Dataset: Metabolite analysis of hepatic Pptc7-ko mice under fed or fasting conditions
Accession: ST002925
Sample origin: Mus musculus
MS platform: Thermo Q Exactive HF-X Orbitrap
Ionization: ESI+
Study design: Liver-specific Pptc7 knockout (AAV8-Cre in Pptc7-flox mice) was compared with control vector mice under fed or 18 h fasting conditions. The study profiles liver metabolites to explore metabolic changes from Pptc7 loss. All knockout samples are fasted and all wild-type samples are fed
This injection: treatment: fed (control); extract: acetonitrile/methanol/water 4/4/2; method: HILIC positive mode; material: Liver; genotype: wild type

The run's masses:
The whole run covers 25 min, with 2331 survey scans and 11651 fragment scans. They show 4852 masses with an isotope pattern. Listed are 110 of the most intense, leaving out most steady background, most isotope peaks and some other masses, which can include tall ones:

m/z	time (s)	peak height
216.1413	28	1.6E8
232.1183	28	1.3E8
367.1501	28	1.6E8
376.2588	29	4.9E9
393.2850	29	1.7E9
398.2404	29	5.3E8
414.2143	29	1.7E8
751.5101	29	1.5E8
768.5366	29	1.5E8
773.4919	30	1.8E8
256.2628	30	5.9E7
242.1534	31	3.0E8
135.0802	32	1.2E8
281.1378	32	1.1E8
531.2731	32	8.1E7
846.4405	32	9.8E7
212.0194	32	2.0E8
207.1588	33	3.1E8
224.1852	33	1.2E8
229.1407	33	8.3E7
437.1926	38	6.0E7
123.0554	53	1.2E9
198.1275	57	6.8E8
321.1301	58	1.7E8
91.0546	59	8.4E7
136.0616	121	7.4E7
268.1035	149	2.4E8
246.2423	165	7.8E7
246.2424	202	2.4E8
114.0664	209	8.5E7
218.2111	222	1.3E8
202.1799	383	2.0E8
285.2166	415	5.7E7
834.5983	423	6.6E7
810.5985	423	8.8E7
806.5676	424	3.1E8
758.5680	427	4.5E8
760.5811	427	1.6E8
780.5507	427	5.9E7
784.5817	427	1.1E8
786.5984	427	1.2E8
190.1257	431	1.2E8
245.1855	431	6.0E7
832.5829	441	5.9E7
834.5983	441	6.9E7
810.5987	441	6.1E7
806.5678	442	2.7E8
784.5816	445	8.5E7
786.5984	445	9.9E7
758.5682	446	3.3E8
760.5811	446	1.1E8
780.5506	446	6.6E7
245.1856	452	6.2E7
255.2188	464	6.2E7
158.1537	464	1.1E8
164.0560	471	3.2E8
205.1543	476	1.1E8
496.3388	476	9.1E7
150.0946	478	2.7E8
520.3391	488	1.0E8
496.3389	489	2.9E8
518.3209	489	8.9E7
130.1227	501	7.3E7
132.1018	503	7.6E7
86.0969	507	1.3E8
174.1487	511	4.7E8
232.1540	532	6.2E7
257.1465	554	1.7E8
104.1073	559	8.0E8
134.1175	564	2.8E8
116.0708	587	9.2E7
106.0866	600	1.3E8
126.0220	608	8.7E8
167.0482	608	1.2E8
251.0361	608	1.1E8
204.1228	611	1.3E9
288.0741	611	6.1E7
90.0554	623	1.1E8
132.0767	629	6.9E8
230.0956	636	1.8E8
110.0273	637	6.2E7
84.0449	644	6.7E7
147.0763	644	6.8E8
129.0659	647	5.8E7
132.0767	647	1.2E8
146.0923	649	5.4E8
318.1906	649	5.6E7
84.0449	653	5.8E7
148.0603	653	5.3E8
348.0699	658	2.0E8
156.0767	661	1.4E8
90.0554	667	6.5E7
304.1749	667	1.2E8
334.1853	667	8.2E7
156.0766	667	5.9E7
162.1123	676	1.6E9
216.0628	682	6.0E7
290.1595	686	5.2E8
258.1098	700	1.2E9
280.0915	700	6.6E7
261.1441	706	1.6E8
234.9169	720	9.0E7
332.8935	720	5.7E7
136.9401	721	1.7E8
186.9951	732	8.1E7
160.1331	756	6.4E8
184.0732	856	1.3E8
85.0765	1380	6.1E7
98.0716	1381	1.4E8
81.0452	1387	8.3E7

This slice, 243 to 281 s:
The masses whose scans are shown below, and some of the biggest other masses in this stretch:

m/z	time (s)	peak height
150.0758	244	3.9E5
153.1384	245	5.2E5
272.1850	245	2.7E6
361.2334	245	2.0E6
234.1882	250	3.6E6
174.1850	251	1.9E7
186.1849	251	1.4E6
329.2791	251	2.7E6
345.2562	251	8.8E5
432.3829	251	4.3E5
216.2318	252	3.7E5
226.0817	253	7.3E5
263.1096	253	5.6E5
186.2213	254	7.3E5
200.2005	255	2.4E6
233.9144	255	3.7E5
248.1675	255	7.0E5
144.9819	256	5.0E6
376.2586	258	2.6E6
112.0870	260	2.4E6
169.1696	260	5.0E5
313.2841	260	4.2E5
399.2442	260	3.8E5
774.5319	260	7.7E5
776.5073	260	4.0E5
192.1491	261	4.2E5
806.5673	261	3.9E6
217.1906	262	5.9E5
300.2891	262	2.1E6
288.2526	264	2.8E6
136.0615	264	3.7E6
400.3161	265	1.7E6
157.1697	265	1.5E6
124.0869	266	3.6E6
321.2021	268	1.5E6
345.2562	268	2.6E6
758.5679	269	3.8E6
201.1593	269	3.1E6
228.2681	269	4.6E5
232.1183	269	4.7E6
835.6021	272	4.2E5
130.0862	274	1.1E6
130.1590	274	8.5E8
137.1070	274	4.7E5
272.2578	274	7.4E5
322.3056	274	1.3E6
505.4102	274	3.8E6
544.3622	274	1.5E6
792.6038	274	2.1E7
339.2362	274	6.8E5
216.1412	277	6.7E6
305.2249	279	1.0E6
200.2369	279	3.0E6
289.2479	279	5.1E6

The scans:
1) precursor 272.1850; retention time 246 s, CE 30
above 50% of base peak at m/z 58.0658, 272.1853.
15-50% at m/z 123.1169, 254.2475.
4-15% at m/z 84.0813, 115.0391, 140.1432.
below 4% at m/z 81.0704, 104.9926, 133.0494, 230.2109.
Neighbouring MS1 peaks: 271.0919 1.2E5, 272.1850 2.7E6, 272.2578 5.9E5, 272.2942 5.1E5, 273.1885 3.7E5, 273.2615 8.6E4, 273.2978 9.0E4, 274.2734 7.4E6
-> C14H26NO4+; most likely C14H25NO4 as [M+H]+. No structure assigned.
Peaks: 58.0658 C3H8N+; 81.0704 C6H9+ (loss of C8H17NO4); 84.0813 C5H10N+ (loss of C9H16O4); 115.0391 C5H7O3+ (loss of C9H19NO); 123.1169 C9H15+ (loss of C5H11NO4); 140.1432 C9H18N+ (loss of C5H8O4); 272.1853 precursor
Candidates for C14H25NO4 [M+H]+, with the chance of each: COC(=O)CCC(=O)OC1CC(C)(C)NC(C)(C)C1 25%; CC1(C)CC(OC(=O)CCCC(=O)O)CC(C)(C)N1 23%; CC(CC(=O)OC1CC(C)(C)NC(C)(C)C1)C(=O)O 4%; other 48%

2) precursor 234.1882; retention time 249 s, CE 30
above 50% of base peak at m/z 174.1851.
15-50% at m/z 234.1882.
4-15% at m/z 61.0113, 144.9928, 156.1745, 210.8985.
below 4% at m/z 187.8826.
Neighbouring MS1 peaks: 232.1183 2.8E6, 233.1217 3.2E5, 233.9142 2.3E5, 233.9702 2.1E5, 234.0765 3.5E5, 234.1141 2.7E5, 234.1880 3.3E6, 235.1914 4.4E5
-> Best ion formula, uncertain: C12H28NOS+.
Peaks: 61.0113 C2H5S+ (loss of C10H23NO); 156.1745 C10H22N+ (loss of C2H6OS); 174.1851 C10H24NO+ (loss of C2H4S); 234.1882 precursor
Candidates for C12H27NOS [M+H]+, with the chance of each: OCCCCCCCCCCNCCS (in silico) 14%; other 86%

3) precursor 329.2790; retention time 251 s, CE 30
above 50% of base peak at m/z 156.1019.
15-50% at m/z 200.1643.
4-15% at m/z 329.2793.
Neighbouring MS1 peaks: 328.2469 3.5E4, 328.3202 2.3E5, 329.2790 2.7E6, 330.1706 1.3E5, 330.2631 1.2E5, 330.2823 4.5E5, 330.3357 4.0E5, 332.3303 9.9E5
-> Best ion formula, uncertain: C18H37N2O3+.
Peaks: 156.1019 C8H14NO2+ (loss of C10H23NO); 200.1643 C11H22NO2+ (loss of C7H15NO); 329.2793 precursor

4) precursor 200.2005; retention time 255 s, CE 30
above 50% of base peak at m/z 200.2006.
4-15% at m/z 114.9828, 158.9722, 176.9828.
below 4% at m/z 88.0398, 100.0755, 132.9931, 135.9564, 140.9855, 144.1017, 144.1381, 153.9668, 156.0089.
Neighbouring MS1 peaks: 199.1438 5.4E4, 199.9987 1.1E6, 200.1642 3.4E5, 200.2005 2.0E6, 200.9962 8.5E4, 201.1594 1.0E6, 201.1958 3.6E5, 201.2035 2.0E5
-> Composition C12H26NO+; not identified further. Another ion of the same compound would help confirm this.

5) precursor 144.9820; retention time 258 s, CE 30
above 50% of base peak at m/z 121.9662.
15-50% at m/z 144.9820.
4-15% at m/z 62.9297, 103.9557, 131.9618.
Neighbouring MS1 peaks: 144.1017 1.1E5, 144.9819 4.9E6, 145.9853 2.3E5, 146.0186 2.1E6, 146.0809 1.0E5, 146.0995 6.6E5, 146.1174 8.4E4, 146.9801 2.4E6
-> Likely inorganic or metal-containing ion.

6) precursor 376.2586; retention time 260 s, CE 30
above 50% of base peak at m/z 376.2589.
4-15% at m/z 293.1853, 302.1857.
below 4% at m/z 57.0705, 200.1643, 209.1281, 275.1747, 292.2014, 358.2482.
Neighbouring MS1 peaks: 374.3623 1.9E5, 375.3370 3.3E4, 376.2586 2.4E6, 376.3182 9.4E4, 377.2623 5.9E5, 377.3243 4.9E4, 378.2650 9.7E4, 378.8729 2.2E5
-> [M+H]+ of C21H33N3O3, probably CC(C)(C)C(=O)Nc1cc(NC(=O)C(C)(C)C)cc(NC(=O)C(C)(C)C)c1. Likely class: Benzene and substituted derivatives.
Peaks: 57.0705 C4H9+; 200.1643 C11H22NO2+ (loss of C10H12N2O); 209.1281 C11H17N2O2+ (loss of C10H17NO); 275.1747 C16H23N2O2+ (loss of C5H11NO); 292.2014 C16H26N3O2+ (loss of C5H8O); 293.1853 C16H25N2O3+ (loss of C5H9N); 302.1857 C17H24N3O2+ (loss of C4H10O); 358.2482 C21H32N3O2+ (loss of H2O); 376.2589 precursor
Candidates for C21H33N3O3 [M+H]+, with the chance of each: CC(C)(C)C(=O)Nc1cc(NC(=O)C(C)(C)C)cc(NC(=O)C(C)(C)C)c1 76%; other 24%

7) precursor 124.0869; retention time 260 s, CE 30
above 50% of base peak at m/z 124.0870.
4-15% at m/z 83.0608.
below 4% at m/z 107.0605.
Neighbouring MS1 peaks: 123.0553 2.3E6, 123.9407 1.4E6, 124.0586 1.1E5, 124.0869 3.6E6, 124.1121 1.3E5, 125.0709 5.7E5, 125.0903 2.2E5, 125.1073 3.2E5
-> Composition C6H10N3+; not identified further. This scan alone may not settle the call.
Peaks: 83.0608 C4H7N2+ (loss of C2H3N); 107.0605 C6H7N2+ (loss of NH3); 124.0870 precursor

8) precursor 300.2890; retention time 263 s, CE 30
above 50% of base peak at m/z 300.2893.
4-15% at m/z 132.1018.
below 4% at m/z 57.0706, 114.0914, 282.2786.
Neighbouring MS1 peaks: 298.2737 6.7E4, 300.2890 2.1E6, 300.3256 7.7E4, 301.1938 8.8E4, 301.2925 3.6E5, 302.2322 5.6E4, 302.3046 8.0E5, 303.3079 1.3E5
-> Composition C18H38NO2+; not identified further.
Peaks: 57.0706 C4H9+; 114.0914 C6H12NO+ (loss of C12H26O); 132.1018 C6H14NO2+ (loss of C12H24); 282.2786 C18H36NO+ (loss of H2O); 300.2893 precursor

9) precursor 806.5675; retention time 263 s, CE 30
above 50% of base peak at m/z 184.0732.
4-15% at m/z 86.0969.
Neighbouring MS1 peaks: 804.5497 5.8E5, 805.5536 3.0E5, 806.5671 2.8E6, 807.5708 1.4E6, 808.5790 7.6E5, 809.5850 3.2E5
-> Fragments are those of a phosphatidylcholine. Mass fits PC 38:6, C46H80NO8P, as [M+H]+.
Peaks: 86.0969 C5H12N+; 184.0732 C5H15NO4P+

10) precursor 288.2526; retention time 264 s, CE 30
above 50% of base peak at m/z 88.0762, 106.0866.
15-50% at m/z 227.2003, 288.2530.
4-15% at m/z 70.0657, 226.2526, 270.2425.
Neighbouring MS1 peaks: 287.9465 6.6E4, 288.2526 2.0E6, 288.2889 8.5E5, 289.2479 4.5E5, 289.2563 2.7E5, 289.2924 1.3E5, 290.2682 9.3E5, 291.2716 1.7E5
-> Putatively Lauryl diethanolamide (C16H33NO3, [M+H]+): CCCCCCCCCCCC(=O)N(CCO)CCO Chain isomers are possible. Compound class: Lipids and lipid-like molecules > Fatty Acyls.
Peaks: 70.0657 C4H8N+; 88.0762 C4H10NO+; 106.0866 C4H12NO2+ (loss of C12H22O); 227.2003 C14H27O2+ (loss of C2H7NO); 270.2425 C16H32NO2+ (loss of H2O); 288.2530 precursor

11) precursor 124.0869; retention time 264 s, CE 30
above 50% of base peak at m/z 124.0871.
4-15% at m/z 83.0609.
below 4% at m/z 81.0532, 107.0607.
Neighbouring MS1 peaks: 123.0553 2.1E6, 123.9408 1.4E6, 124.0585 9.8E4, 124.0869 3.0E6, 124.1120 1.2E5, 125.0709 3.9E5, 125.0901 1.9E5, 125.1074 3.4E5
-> Composition C6H10N3+; not identified further.
Peaks: 83.0609 C4H7N2+ (loss of C2H3N); 107.0607 C6H7N2+ (loss of NH3); 124.0871 precursor

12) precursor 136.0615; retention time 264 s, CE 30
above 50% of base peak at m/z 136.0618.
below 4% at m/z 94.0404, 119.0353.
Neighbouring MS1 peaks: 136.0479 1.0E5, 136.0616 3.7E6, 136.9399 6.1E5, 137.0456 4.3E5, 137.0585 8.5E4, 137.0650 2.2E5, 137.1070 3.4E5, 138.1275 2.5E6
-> Composition C5H6N5+; not identified further. Possibly formed in the source.
Peaks: 94.0404 C4H4N3+ (loss of CH2N2); 119.0353 C5H3N4+ (loss of NH3); 136.0618 precursor

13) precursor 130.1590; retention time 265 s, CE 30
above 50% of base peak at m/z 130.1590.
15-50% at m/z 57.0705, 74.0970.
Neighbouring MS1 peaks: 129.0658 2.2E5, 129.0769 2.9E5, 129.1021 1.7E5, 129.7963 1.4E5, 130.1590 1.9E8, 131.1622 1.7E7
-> Composition C8H20N+; not identified further. Likely class: Organonitrogen compounds.
Peaks: 57.0705 C4H9+ (loss of C4H11N); 74.0970 C4H12N+ (loss of C4H8); 130.1590 precursor

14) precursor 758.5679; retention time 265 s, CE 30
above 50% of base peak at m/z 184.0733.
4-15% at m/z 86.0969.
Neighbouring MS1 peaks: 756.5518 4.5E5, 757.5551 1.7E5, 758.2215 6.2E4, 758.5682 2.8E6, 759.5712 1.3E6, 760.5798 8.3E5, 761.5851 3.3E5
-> Lipid PC 34:2 (C42H80NO8P, [M+H]+); chains and positions are not fixed.
Peaks: 86.0969 C5H12N+; 184.0733 C5H15NO4P+

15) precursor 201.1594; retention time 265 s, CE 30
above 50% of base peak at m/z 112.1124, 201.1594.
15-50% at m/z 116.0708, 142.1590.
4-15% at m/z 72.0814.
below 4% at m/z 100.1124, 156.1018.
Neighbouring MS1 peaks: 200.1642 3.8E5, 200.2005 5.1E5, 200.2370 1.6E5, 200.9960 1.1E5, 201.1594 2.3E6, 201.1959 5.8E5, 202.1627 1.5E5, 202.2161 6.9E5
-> C10H21N2O2+; most likely C10H20N2O2 as [M+H]+. No structure assigned.
Peaks: 72.0814 C4H10N+ (loss of C6H11NO2); 112.1124 C7H14N+ (loss of C3H7NO2); 116.0708 C5H10NO2+ (loss of C5H11N); 142.1590 C9H20N+ (loss of CHNO2); 201.1594 precursor

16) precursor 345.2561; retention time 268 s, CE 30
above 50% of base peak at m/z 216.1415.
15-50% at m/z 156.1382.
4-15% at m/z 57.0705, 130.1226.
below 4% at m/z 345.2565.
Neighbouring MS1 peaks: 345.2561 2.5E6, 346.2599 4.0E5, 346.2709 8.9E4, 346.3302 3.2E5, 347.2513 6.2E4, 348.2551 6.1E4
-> Fragments with one fitting formula: 156.1382 C9H18NO+, 130.1226 C7H16NO+. Candidate ion formulas, none certain: C18H37N2O2S+ 0.18.

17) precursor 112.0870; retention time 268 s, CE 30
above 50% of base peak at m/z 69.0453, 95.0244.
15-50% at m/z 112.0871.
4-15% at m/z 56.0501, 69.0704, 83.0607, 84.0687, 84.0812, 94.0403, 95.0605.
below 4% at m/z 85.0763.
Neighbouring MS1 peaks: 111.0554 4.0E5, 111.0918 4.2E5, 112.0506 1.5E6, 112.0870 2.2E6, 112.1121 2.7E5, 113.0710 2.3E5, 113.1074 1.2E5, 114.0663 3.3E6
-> Composition C5H10N3+; not identified further.

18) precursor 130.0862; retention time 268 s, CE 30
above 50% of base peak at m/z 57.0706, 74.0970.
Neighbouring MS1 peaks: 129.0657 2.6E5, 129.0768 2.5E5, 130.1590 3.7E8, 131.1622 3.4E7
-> C6H12NO2+; most likely C6H11NO2 as [M+H]+. No structure assigned. The spectrum may be mixed.
Peaks: 57.0706 C4H9+ (loss of C2H3NO2); 74.0970 C4H12N+ (loss of C2O2)
Candidates for C6H11NO2 [M+H]+, with the chance of each: Pipecolic acid, O=C(O)C1CCCCN1 21%; N-(2-methylpropyl)-2-oxoacetamide, CC(C)CNC(=O)C=O 4%; other 75%

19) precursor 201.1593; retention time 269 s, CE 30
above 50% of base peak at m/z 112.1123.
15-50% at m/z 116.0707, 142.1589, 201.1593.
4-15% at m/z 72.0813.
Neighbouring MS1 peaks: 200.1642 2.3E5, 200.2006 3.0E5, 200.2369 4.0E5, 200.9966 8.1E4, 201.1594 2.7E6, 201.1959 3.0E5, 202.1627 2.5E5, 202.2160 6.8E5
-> C10H21N2O2+; most likely C10H20N2O2 as [M+H]+. No structure assigned.
Peaks: 72.0813 C4H10N+ (loss of C6H11NO2); 112.1123 C7H14N+ (loss of C3H7NO2); 116.0707 C5H10NO2+ (loss of C5H11N); 142.1589 C9H20N+ (loss of CHNO2); 201.1593 precursor

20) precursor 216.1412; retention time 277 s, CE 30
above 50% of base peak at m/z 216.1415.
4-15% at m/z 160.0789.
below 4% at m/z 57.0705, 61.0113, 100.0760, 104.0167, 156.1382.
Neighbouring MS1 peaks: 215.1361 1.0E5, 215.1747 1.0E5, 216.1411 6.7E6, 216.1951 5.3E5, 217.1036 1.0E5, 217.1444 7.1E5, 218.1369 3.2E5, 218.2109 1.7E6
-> Composition C11H22NOS+; not identified further.
Peaks: 57.0705 C4H9+ (loss of C7H13NOS); 61.0113 C2H5S+ (loss of C9H17NO); 100.0760 C5H10NO+ (loss of C6H12S); 104.0167 C3H6NOS+ (loss of C8H16); 156.1382 C9H18NO+ (loss of C2H4S); 160.0789 C7H14NOS+ (loss of C4H8); 216.1415 precursor

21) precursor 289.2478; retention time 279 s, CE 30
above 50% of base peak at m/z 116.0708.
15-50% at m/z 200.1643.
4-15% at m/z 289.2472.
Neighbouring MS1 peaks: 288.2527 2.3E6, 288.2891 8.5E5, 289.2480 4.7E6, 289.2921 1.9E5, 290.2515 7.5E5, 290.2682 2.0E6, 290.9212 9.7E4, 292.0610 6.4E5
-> Candidate ion formulas, none certain: C15H33N2O3+ 0.90. If right, neutral C15H32N2O3, [M+H]+. If C15H33N2O3+: peaks explained: 200.1643 C11H22NO2+, 116.0708 C5H10NO2+.

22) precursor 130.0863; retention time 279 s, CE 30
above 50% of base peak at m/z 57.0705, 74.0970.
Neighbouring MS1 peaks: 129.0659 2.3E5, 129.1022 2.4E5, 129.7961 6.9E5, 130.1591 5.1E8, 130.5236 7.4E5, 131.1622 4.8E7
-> C6H12NO2+; most likely C6H11NO2 as [M+H]+. No structure assigned. The spectrum may be mixed.
Peaks: 57.0705 C4H9+ (loss of C2H3NO2); 74.0970 C4H12N+ (loss of C2O2)
Candidates for C6H11NO2 [M+H]+, with the chance of each: Pipecolic acid, O=C(O)C1CCCCN1 21%; N-(2-methylpropyl)-2-oxoacetamide, CC(C)CNC(=O)C=O 4%; other 75%

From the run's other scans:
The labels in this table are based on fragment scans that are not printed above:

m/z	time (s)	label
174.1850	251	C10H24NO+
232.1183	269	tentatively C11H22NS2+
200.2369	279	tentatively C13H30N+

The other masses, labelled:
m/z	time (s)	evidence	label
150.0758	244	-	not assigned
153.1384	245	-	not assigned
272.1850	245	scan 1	probably C14H25NO4 [M+H]+
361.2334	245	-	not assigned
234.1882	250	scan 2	tentatively C12H28NOS+
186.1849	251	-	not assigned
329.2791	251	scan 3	tentatively C18H37N2O3+
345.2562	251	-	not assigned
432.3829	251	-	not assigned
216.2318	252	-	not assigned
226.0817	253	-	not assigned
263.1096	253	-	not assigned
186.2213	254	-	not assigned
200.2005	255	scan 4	probably C12H26NO+
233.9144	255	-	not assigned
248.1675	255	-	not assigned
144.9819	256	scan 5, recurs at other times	probably an inorganic or metal-containing ion (perhaps background, or a peak's tail)
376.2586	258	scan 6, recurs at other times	likely CC(C)(C)C(=O)Nc1cc(NC(=O)C(C)(C)C)cc(NC(=O)C(C)(C)C)c1, C21H33N3O3 [M+H]+, usually a lab contaminant (perhaps background, or a peak's tail)
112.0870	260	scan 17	probably C5H10N3+
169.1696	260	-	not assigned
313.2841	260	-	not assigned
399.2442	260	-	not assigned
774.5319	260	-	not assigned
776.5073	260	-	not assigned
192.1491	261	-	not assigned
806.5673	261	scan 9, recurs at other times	PC 38:6, C46H80NO8P [M+H]+ (perhaps background, or a peak's tail)
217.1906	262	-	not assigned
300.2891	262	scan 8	C18H38NO2+
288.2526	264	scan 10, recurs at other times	putatively Lauryl diethanolamide or an isomer, C16H33NO3 [M+H]+, usually a lab contaminant (perhaps background, or a peak's tail)
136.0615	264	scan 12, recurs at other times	C5H6N5+ (perhaps background, or a peak's tail)
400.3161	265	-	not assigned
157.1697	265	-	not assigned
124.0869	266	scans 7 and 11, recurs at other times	probably C6H10N3+ (perhaps background, or a peak's tail)
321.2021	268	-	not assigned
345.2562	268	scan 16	not assigned
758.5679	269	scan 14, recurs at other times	PC 34:2, C42H80NO8P [M+H]+ (perhaps background, or a peak's tail)
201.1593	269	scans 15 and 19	probably C10H20N2O2 [M+H]+
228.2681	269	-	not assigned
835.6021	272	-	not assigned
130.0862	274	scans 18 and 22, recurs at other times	probably C6H11NO2 [M+H]+ (the spectrum may be mixed) (perhaps background, or a peak's tail)
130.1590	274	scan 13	C8H20N+
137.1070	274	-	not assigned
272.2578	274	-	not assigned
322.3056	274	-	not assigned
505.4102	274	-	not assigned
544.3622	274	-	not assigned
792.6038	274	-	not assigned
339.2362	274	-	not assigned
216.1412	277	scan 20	C11H22NOS+
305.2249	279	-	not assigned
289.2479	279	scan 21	not assigned